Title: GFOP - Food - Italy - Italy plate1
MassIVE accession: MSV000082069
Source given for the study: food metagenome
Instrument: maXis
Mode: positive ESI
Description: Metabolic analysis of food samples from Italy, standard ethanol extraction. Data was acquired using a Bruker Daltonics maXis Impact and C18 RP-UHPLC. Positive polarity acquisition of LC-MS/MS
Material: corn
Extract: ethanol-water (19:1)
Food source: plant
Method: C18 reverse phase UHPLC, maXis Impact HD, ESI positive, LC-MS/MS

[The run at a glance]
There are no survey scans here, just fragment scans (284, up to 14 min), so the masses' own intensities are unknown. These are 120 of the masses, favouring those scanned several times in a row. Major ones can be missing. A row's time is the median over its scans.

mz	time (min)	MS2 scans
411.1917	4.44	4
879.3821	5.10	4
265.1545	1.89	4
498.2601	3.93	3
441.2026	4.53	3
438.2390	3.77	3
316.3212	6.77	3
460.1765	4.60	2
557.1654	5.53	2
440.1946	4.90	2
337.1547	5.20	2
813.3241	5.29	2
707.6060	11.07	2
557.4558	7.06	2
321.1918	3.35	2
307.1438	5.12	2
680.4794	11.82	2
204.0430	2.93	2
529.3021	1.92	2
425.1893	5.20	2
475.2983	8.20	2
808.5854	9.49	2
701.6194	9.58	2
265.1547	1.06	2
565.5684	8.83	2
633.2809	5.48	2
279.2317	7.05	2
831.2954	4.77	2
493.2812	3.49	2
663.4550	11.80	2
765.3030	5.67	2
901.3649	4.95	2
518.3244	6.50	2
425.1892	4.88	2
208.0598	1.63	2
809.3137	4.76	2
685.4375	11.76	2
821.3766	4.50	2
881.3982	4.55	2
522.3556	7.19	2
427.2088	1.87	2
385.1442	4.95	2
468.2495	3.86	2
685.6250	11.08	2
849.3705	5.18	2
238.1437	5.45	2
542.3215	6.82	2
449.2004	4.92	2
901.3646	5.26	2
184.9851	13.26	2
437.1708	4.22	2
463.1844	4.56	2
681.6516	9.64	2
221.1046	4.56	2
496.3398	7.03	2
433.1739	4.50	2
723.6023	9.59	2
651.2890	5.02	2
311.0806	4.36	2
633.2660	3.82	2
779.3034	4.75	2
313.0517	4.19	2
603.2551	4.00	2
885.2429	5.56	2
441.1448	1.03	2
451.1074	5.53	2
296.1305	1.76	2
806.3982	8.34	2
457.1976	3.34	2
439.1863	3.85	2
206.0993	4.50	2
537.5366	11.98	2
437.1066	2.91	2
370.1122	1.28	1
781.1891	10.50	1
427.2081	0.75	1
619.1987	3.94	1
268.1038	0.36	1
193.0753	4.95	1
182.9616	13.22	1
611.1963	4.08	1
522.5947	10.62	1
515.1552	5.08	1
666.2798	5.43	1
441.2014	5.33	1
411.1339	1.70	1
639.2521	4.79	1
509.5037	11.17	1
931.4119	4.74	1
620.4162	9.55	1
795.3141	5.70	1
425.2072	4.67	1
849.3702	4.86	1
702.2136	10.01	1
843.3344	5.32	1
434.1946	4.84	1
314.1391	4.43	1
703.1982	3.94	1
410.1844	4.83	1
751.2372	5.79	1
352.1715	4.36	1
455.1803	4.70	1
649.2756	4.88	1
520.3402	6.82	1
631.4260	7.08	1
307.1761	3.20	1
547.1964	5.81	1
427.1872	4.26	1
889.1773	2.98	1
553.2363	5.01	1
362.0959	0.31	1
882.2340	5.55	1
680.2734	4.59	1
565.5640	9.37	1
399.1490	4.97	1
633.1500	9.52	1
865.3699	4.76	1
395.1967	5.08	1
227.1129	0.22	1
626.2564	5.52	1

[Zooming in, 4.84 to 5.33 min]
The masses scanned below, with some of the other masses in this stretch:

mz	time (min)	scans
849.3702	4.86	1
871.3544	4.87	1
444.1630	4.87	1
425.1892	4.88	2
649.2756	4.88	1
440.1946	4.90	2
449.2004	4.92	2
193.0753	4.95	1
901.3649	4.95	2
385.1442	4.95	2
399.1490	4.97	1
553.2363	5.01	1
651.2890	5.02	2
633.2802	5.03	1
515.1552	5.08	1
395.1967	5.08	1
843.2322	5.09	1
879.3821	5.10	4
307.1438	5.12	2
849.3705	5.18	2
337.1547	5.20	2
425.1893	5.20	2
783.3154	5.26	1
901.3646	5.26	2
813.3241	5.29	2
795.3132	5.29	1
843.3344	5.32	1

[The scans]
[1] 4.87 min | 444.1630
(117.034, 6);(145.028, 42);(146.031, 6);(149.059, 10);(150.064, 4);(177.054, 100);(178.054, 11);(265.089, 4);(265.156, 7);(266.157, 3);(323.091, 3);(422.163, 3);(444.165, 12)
Ion formula C23H26NO8+; adduct and structure open. (p = 0.91).
Annotated peaks:
  444.165: C23H26NO8+ precursor
  149.059: C9H9O2+
  145.028: C9H5O2+
  117.034: C8H5O+

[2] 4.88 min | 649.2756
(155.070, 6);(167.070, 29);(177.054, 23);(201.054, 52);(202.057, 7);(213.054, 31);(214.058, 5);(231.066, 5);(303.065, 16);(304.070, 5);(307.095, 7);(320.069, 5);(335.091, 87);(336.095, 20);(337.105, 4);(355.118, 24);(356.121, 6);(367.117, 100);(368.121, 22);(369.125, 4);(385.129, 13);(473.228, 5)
Ion C35H41N2O10+, likely [M+H]+ of C35H40N2O10; structure open. (p = 0.85).
Possible structures for C35H40N2O10 [M+H]+ (probability):
  10% COc1cc(C=CC(=O)NCCCCNC(=O)C=Cc2cc(OC)c3c(c2)C(CO)C(c2cc(OC)c(O)c(OC)c2)O3)ccc1O (in silico)
  90% other
Annotated peaks:
  473.228: C25H33N2O7+ (loss of C10H8O3)
  385.129: C21H21O7+
  367.117: C21H19O6+
  355.118: C20H19O6+
  335.091: C20H15O5+
  307.095: C19H15O4+
  303.065: C19H11O4+
  213.054: C13H9O3+
  201.054: C12H9O3+
  167.070: C9H11O3+
  155.070: C8H11O3+

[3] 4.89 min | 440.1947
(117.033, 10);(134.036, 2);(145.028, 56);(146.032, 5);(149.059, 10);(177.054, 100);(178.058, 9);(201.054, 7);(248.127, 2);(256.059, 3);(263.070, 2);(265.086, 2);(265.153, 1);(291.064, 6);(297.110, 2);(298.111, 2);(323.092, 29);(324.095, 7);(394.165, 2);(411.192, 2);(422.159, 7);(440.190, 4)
Likely metal adduct ion. (p = 0.59)

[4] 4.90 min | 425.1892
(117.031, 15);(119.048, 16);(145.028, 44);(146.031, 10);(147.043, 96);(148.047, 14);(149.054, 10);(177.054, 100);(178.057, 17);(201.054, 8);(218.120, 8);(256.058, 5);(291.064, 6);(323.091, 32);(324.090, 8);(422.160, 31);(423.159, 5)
No formula scored well. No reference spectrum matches.

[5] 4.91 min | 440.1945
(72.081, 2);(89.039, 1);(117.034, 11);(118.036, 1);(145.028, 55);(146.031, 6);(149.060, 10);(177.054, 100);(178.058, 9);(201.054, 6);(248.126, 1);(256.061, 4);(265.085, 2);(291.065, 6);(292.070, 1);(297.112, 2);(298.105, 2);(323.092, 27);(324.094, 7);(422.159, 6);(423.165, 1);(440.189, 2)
Likely metal adduct ion. (p = 0.59)

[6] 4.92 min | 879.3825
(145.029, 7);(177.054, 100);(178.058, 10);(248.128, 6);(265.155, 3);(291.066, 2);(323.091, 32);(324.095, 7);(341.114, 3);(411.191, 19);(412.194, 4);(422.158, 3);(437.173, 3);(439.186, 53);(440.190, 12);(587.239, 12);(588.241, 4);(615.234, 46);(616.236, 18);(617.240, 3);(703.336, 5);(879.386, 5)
Ion C48H55N4O12+, likely [M+H]+ of C48H54N4O12; structure open. (p = 0.74).
Annotated peaks:
  879.386: C48H55N4O12+ precursor
  703.336: C43H47N2O7+ (loss of C5H8N2O5)
  439.186: C24H27N2O6+
  411.191: C23H27N2O5+
  248.128: C14H18NO3+
  145.029: C9H5O2+

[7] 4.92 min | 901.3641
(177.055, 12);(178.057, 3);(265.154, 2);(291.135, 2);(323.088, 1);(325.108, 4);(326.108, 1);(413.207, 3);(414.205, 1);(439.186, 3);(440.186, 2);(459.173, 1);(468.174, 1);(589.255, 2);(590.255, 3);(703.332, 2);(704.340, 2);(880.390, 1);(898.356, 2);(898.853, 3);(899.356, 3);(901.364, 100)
Ion formula probably C48H54N4NaO12+. Another ion of the same compound would help confirm this. (p = 0.72).
Annotated peaks:
  901.364: C48H54N4NaO12+ precursor
  325.108: C20H13N4O+
  291.135: C18H20NaO2+
  265.154: C14H21N2O3+

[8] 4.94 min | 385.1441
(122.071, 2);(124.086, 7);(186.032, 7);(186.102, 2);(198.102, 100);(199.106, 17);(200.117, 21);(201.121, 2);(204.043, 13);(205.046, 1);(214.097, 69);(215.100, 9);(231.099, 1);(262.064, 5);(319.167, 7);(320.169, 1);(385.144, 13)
Ion C18H21N6O2S+, likely [M+H]+ of C18H20N6O2S; structure open. (p = 0.97).
Possible structures for C18H20N6O2S [M+H]+ (probability):
  23% Cc1cc(C)nc(Nc2ccc(S(=O)(=O)Nc3nc(C)cc(C)n3)cc2)n1 (in silico)
  77% other
Annotated peaks:
  385.144: C18H21N6O2S+ precursor
  319.167: C18H19N6+ (loss of H2O2S)
  262.064: C12H12N3O2S+ (loss of C6H9N3)
  214.097: C12H12N3O+ (loss of C6H9N3OS)
  200.117: C12H14N3+ (loss of C6H7N3O2S)
  186.032: C6H8N3O2S+ (loss of C12H13N3)
  124.086: C6H10N3+

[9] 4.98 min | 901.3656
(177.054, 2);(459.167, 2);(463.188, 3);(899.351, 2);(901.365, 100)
Ion formula probably C48H54N4NaO12+. Another ion of the same compound would help confirm this. (p = 0.71)

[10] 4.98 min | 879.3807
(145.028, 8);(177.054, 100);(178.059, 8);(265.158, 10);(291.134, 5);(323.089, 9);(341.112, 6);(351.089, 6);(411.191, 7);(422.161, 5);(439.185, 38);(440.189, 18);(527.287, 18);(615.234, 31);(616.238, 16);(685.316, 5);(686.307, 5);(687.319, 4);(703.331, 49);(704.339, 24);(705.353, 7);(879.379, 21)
Ion C48H55N4O12+, likely [M+H]+ of C48H54N4O12; structure open. (p = 0.70).
Annotated peaks:
  879.379: C48H55N4O12+ precursor
  705.353: C43H49N2O7+ (loss of C5H6N2O5)
  703.331: C38H47N4O9+ (loss of C10H8O3)
  616.238: C31H38NO12+
  439.185: C24H27N2O6+
  422.161: C24H24NO6+
  411.191: C23H27N2O5+
  341.112: C18H17N2O5+
  291.134: C15H19N2O4+
  265.158: C19H21O+
  145.028: C9H5O2+

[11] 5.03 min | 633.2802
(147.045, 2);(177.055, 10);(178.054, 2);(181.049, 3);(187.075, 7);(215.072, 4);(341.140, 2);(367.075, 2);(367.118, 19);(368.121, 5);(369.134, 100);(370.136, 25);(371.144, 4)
Candidate ion formulas, none certain: C35H41N2O9+ 0.10. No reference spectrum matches.

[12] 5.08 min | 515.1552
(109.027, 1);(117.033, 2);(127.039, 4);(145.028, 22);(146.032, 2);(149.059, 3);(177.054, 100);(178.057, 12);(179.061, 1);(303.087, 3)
Ion C26H27O11+, likely [M+H]+ of C26H26O11; structure open. (p = 0.71). Likely class: Cinnamic acids and derivatives.
Possible structures for C26H28O12 [M+H-H2O]+ (probability):
  9% COc1cc(C=CC(=O)OC2C(O)C(O)C(O)C(OC(=O)C=Cc3ccc(O)c(OC)c3)C2O)ccc1O
  6% COc1cc(C=CC(=O)OC2C(O)C(O)C(OC(=O)C=Cc3ccc(O)c(OC)c3)C(O)C2O)ccc1O
  85% other
Annotated peaks:
  145.028: C9H5O2+

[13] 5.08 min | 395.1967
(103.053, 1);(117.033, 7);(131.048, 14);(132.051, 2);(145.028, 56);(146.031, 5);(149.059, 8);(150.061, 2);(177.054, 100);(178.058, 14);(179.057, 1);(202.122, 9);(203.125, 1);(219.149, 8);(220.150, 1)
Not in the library, but it fragments like Diferuloyl putrescine (COc1cc(C=CC(=O)NCCCCNC(=O)C=Cc2ccc(O)c(OC)c2)ccc1O) offset by -46.0055 = -CH2O2. (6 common, 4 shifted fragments) So [M+H]+ of C23H26N2O4. The formula is firmer than the structure.
Annotated peaks:
  219.149: C13H19N2O+ (loss of C10H8O3)
  202.122: C13H16NO+ (loss of C10H11NO3)
  149.059: C9H9O2+
  145.028: C9H5O2+
  131.048: C9H7O+
  117.033: C8H5O+
  103.053: C8H7+

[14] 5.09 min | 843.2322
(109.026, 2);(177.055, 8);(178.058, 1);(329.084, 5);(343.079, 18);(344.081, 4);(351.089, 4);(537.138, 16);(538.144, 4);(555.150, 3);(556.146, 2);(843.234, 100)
[M+Na]+ of C38H44O20: Smiglaside C (Not validated), COc1cc(C=CC(=O)OCC2OC(CO)(OC3OC(COC(C)=O)C(OC(C)=O)C(O)C3OC(C)=O)C(OC(=O)C=Cc3ccc(O)c(OC)c3)C2O)ccc1O, or an isomer much like it. (p = 0.94).
Possible structures for C38H44O20 [M+Na]+ (probability):
  42% Smiglaside C (Not validated), COc1cc(C=CC(=O)OCC2OC(CO)(OC3OC(COC(C)=O)C(OC(C)=O)C(O)C3OC(C)=O)C(OC(=O)C=Cc3ccc(O)c(OC)c3)C2O)ccc1O
  4% COc1cc(C=CC(=O)OCC2OC(COC(C)=O)(OC3OC(COC(C)=O)C(O)C(O)C3OC(C)=O)C(OC(=O)C=Cc3ccc(O)c(OC)c3)C2O)ccc1O
  54% other
Annotated peaks:
  843.234: C38H44NaO20+ precursor
  351.089: C11H20NaO11+
  343.079: C16H16NaO7+
  329.084: C12H18NaO9+
  109.026: C4H6NaO2+

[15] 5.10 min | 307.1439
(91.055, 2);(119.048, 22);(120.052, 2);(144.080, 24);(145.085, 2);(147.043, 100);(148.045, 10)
[M+H]+ of C19H18N2O2; best candidate, uncertain: O=C(C=Cc1ccc(O)cc1)NCCc1c[nH]c2ccccc12. (p = 0.57). Likely class: Indoles and derivatives.
Possible structures for C19H18N2O2 [M+H]+ (probability):
  57% O=C(C=Cc1ccc(O)cc1)NCCc1c[nH]c2ccccc12
  3% O=C(C=Cc1ccc(O)cc1)NCCc1cc2ccccc2[nH]1
  40% other
Annotated peaks:
  147.043: C9H7O2+ (loss of C10H12N2)
  144.080: C10H10N+ (loss of C9H9NO2)
  119.048: C8H7O+ (loss of C11H12N2O)

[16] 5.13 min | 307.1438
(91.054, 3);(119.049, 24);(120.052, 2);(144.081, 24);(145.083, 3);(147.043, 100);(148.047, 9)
[M+H]+ of C19H18N2O2; best candidate, uncertain: O=C(C=Cc1ccc(O)cc1)NCCc1c[nH]c2ccccc12. (p = 0.57).
Possible structures for C19H18N2O2 [M+H]+ (probability):
  57% O=C(C=Cc1ccc(O)cc1)NCCc1c[nH]c2ccccc12
  3% O=C(C=Cc1ccc(O)cc1)NCCc1cc2ccccc2[nH]1
  40% other
Annotated peaks:
  147.043: C9H7O2+ (loss of C10H12N2)
  144.081: C10H10N+ (loss of C9H9NO2)
  119.049: C8H7O+ (loss of C11H12N2O)

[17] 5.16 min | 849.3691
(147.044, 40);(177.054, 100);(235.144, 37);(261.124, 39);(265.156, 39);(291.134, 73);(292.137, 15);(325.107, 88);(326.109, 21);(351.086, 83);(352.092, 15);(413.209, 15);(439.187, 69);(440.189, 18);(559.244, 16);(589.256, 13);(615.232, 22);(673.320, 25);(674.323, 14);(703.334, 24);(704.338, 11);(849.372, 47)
Ion C47H53N4O11+, likely [M+H]+ of C47H52N4O11; structure open. (p = 0.78).
Annotated peaks:
  849.372: C47H53N4O11+ precursor
  673.320: C37H45N4O8+ (loss of C10H8O3)
  615.232: C34H35N2O9+
  589.256: C38H37O6+
  559.244: C32H35N2O7+
  439.187: C24H27N2O6+
  291.134: C15H19N2O4+
  265.156: C17H19N3+•
  261.124: C14H17N2O3+
  235.144: C13H19N2O2+
  147.044: C9H7O2+

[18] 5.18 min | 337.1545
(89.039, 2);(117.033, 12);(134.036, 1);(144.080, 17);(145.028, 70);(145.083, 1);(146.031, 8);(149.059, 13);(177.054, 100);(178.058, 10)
Likely COc1cc(C=CC(=O)NCCc2c[nH]c3ccccc23)ccc1O (C20H20N2O3, [M+H]+). (p = 0.75).
Possible structures for C20H20N2O3 [M+H]+ (probability):
  75% COc1cc(C=CC(=O)NCCc2c[nH]c3ccccc23)ccc1O
  25% other
Annotated peaks:
  149.059: C9H9O2+ (piece *C=Cc1ccc(O)c(OC)c1)
  145.028: C9H5O2+ (loss of C11H16N2O)
  144.080: C10H10N+ (piece *CCc1c[nH]c2ccccc12)
  117.033: C8H5O+

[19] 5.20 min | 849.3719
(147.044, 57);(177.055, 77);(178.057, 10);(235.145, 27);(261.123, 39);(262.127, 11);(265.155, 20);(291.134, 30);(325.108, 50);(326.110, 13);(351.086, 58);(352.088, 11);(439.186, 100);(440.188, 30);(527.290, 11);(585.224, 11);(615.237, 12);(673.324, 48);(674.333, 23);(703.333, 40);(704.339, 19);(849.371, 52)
Ion C47H53N4O11+, likely [M+H]+ of C47H52N4O11; structure open. (p = 0.77).
Annotated peaks:
  849.371: C47H53N4O11+ precursor
  703.333: C38H47N4O9+ (loss of C9H6O2)
  615.237: C39H35O7+
  439.186: C24H27N2O6+
  325.108: C20H13N4O+
  291.134: C15H19N2O4+
  265.155: C14H21N2O3+
  261.123: C14H17N2O3+
  147.044: C9H7O2+

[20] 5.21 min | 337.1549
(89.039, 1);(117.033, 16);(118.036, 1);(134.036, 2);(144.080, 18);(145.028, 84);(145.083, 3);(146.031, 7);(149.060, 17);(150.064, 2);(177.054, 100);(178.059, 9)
Likely COc1cc(C=CC(=O)NCCc2c[nH]c3ccccc23)ccc1O (C20H20N2O3, [M+H]+). (p = 0.75).
Possible structures for C20H20N2O3 [M+H]+ (probability):
  75% COc1cc(C=CC(=O)NCCc2c[nH]c3ccccc23)ccc1O
  25% other
Annotated peaks:
  149.060: C9H9O2+ (piece *C=Cc1ccc(O)c(OC)c1)
  145.028: C9H5O2+ (loss of C11H16N2O)
  144.080: C10H10N+ (piece *CCc1c[nH]c2ccccc12)
  117.033: C8H5O+

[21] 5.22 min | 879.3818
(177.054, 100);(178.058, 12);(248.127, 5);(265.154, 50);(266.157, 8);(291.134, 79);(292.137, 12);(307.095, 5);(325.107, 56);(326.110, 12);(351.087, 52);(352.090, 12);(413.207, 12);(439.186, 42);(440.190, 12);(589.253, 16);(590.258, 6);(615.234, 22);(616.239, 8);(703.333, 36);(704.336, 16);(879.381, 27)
Ion C48H55N4O12+, likely [M+H]+ of C48H54N4O12; structure open. (p = 0.84).
Possible structures for C48H54N4O12 [M+H]+ (probability):
  12% COc1cc(C=CC(=O)NCCCCNC(=O)C=Cc2cc(OC)c3c(c2)C(C(=O)NCCCCNC(=O)C=Cc2ccc(O)c(OC)c2)C(c2ccc(O)c(OC)c2)O3)ccc1O (in silico)
  88% other
Annotated peaks:
  879.381: C48H55N4O12+ precursor
  703.333: C38H47N4O9+ (loss of C10H8O3)
  589.253: C33H37N2O8+
  439.186: C24H27N2O6+
  413.207: C23H29N2O5+
  307.095: C19H15O4+
  291.134: C15H19N2O4+
  265.154: C14H21N2O3+
  248.127: C14H18NO3+

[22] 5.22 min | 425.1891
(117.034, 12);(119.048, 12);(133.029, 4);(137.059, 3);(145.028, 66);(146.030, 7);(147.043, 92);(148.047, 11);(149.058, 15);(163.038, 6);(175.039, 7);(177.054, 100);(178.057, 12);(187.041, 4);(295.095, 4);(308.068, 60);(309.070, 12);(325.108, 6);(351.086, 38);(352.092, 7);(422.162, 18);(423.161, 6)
No formula scored well. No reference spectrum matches.

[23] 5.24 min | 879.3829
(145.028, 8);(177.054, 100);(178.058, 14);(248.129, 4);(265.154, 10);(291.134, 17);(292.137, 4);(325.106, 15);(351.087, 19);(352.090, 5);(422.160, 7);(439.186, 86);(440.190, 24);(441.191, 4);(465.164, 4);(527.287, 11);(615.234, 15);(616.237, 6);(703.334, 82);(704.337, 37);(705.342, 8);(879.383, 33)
Ion formula probably C48H55N4O12+. (p = 0.63).
Annotated peaks:
  879.383: C48H55N4O12+ precursor
  439.186: C24H27N2O6+
  422.160: C24H24NO6+
  325.106: C19H17O5+
  291.134: C15H19N2O4+
  265.154: C14H21N2O3+
  145.028: C9H5O2+

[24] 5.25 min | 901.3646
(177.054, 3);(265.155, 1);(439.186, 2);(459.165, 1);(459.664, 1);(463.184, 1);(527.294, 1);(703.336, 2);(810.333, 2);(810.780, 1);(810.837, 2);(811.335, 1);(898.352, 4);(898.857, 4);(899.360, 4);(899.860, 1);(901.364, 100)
Ion formula probably C48H54N4NaO12+. Another ion of the same compound would help confirm this.

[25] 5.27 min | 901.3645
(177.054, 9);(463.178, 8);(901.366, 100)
Ion C48H54N4NaO12+, likely [M+Na]+ of C48H54N4O12; structure open. Another ion of the same compound would help confirm this. (p = 0.76)

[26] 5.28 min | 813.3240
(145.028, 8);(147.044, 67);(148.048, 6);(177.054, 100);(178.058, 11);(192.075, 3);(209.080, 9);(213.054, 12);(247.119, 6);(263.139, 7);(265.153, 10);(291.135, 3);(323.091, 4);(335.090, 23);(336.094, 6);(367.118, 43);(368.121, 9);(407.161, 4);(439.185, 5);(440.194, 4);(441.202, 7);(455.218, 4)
Ion formula probably C44H49N2O13+. Another ion of the same compound would help confirm this. (p = 0.53).
Annotated peaks:
  441.202: C24H29N2O6+
  439.185: C24H27N2O6+
  407.161: C23H23N2O5+
  335.090: C20H15O5+
  265.153: C14H21N2O3+
  263.139: C14H19N2O3+
  213.054: C13H9O3+
  209.080: C11H13O4+
  147.044: C9H7O2+
  145.028: C9H5O2+

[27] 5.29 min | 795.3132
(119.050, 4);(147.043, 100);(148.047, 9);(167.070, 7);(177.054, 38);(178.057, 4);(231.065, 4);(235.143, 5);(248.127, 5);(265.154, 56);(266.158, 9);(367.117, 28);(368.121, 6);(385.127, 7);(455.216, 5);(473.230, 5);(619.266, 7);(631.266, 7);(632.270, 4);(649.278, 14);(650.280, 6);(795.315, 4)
Ion formula probably C44H47N2O12+. (p = 0.70).
Annotated peaks:
  795.315: C44H47N2O12+ precursor
  649.278: C40H41O8+ (loss of C4H6N2O4)
  473.230: C30H33O5+
  455.216: C25H31N2O6+
  385.127: C21H21O7+
  367.117: C21H19O6+
  265.154: C14H21N2O3+
  248.127: C14H18NO3+
  235.143: C13H19N2O2+
  167.070: C9H11O3+
  147.043: C9H7O2+

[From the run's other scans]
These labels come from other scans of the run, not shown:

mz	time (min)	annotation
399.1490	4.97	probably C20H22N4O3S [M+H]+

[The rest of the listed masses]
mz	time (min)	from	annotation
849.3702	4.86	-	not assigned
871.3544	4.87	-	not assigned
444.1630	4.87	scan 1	C23H26NO8+
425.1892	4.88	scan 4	not assigned
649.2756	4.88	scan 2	probably C35H40N2O10 [M+H]+
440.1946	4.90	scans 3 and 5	probably a metal adduct ion
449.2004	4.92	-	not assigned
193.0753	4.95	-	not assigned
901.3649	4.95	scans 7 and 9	tentatively C48H54N4NaO12+
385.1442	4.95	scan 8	probably C18H20N6O2S [M+H]+
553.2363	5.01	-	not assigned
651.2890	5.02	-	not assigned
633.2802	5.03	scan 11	not assigned
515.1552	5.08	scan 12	probably C26H26O11 [M+H]+
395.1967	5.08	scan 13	probably C23H26N2O4 [M+H]+
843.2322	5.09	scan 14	Smiglaside C (Not validated) or an isomer, C38H44O20 [M+Na]+
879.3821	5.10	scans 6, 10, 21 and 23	probably C48H54N4O12 [M+H]+
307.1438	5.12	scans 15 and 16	tentatively O=C(C=Cc1ccc(O)cc1)NCCc1c[nH]c2ccccc12, C19H18N2O2 [M+H]+
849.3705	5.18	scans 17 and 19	probably C47H52N4O11 [M+H]+
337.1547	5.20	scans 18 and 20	likely COc1cc(C=CC(=O)NCCc2c[nH]c3ccccc23)ccc1O, C20H20N2O3 [M+H]+
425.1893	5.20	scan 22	not assigned
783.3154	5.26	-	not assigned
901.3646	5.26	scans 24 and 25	probably C48H54N4O12 [M+Na]+
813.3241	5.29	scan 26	tentatively C44H49N2O13+
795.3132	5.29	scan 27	tentatively C44H47N2O12+
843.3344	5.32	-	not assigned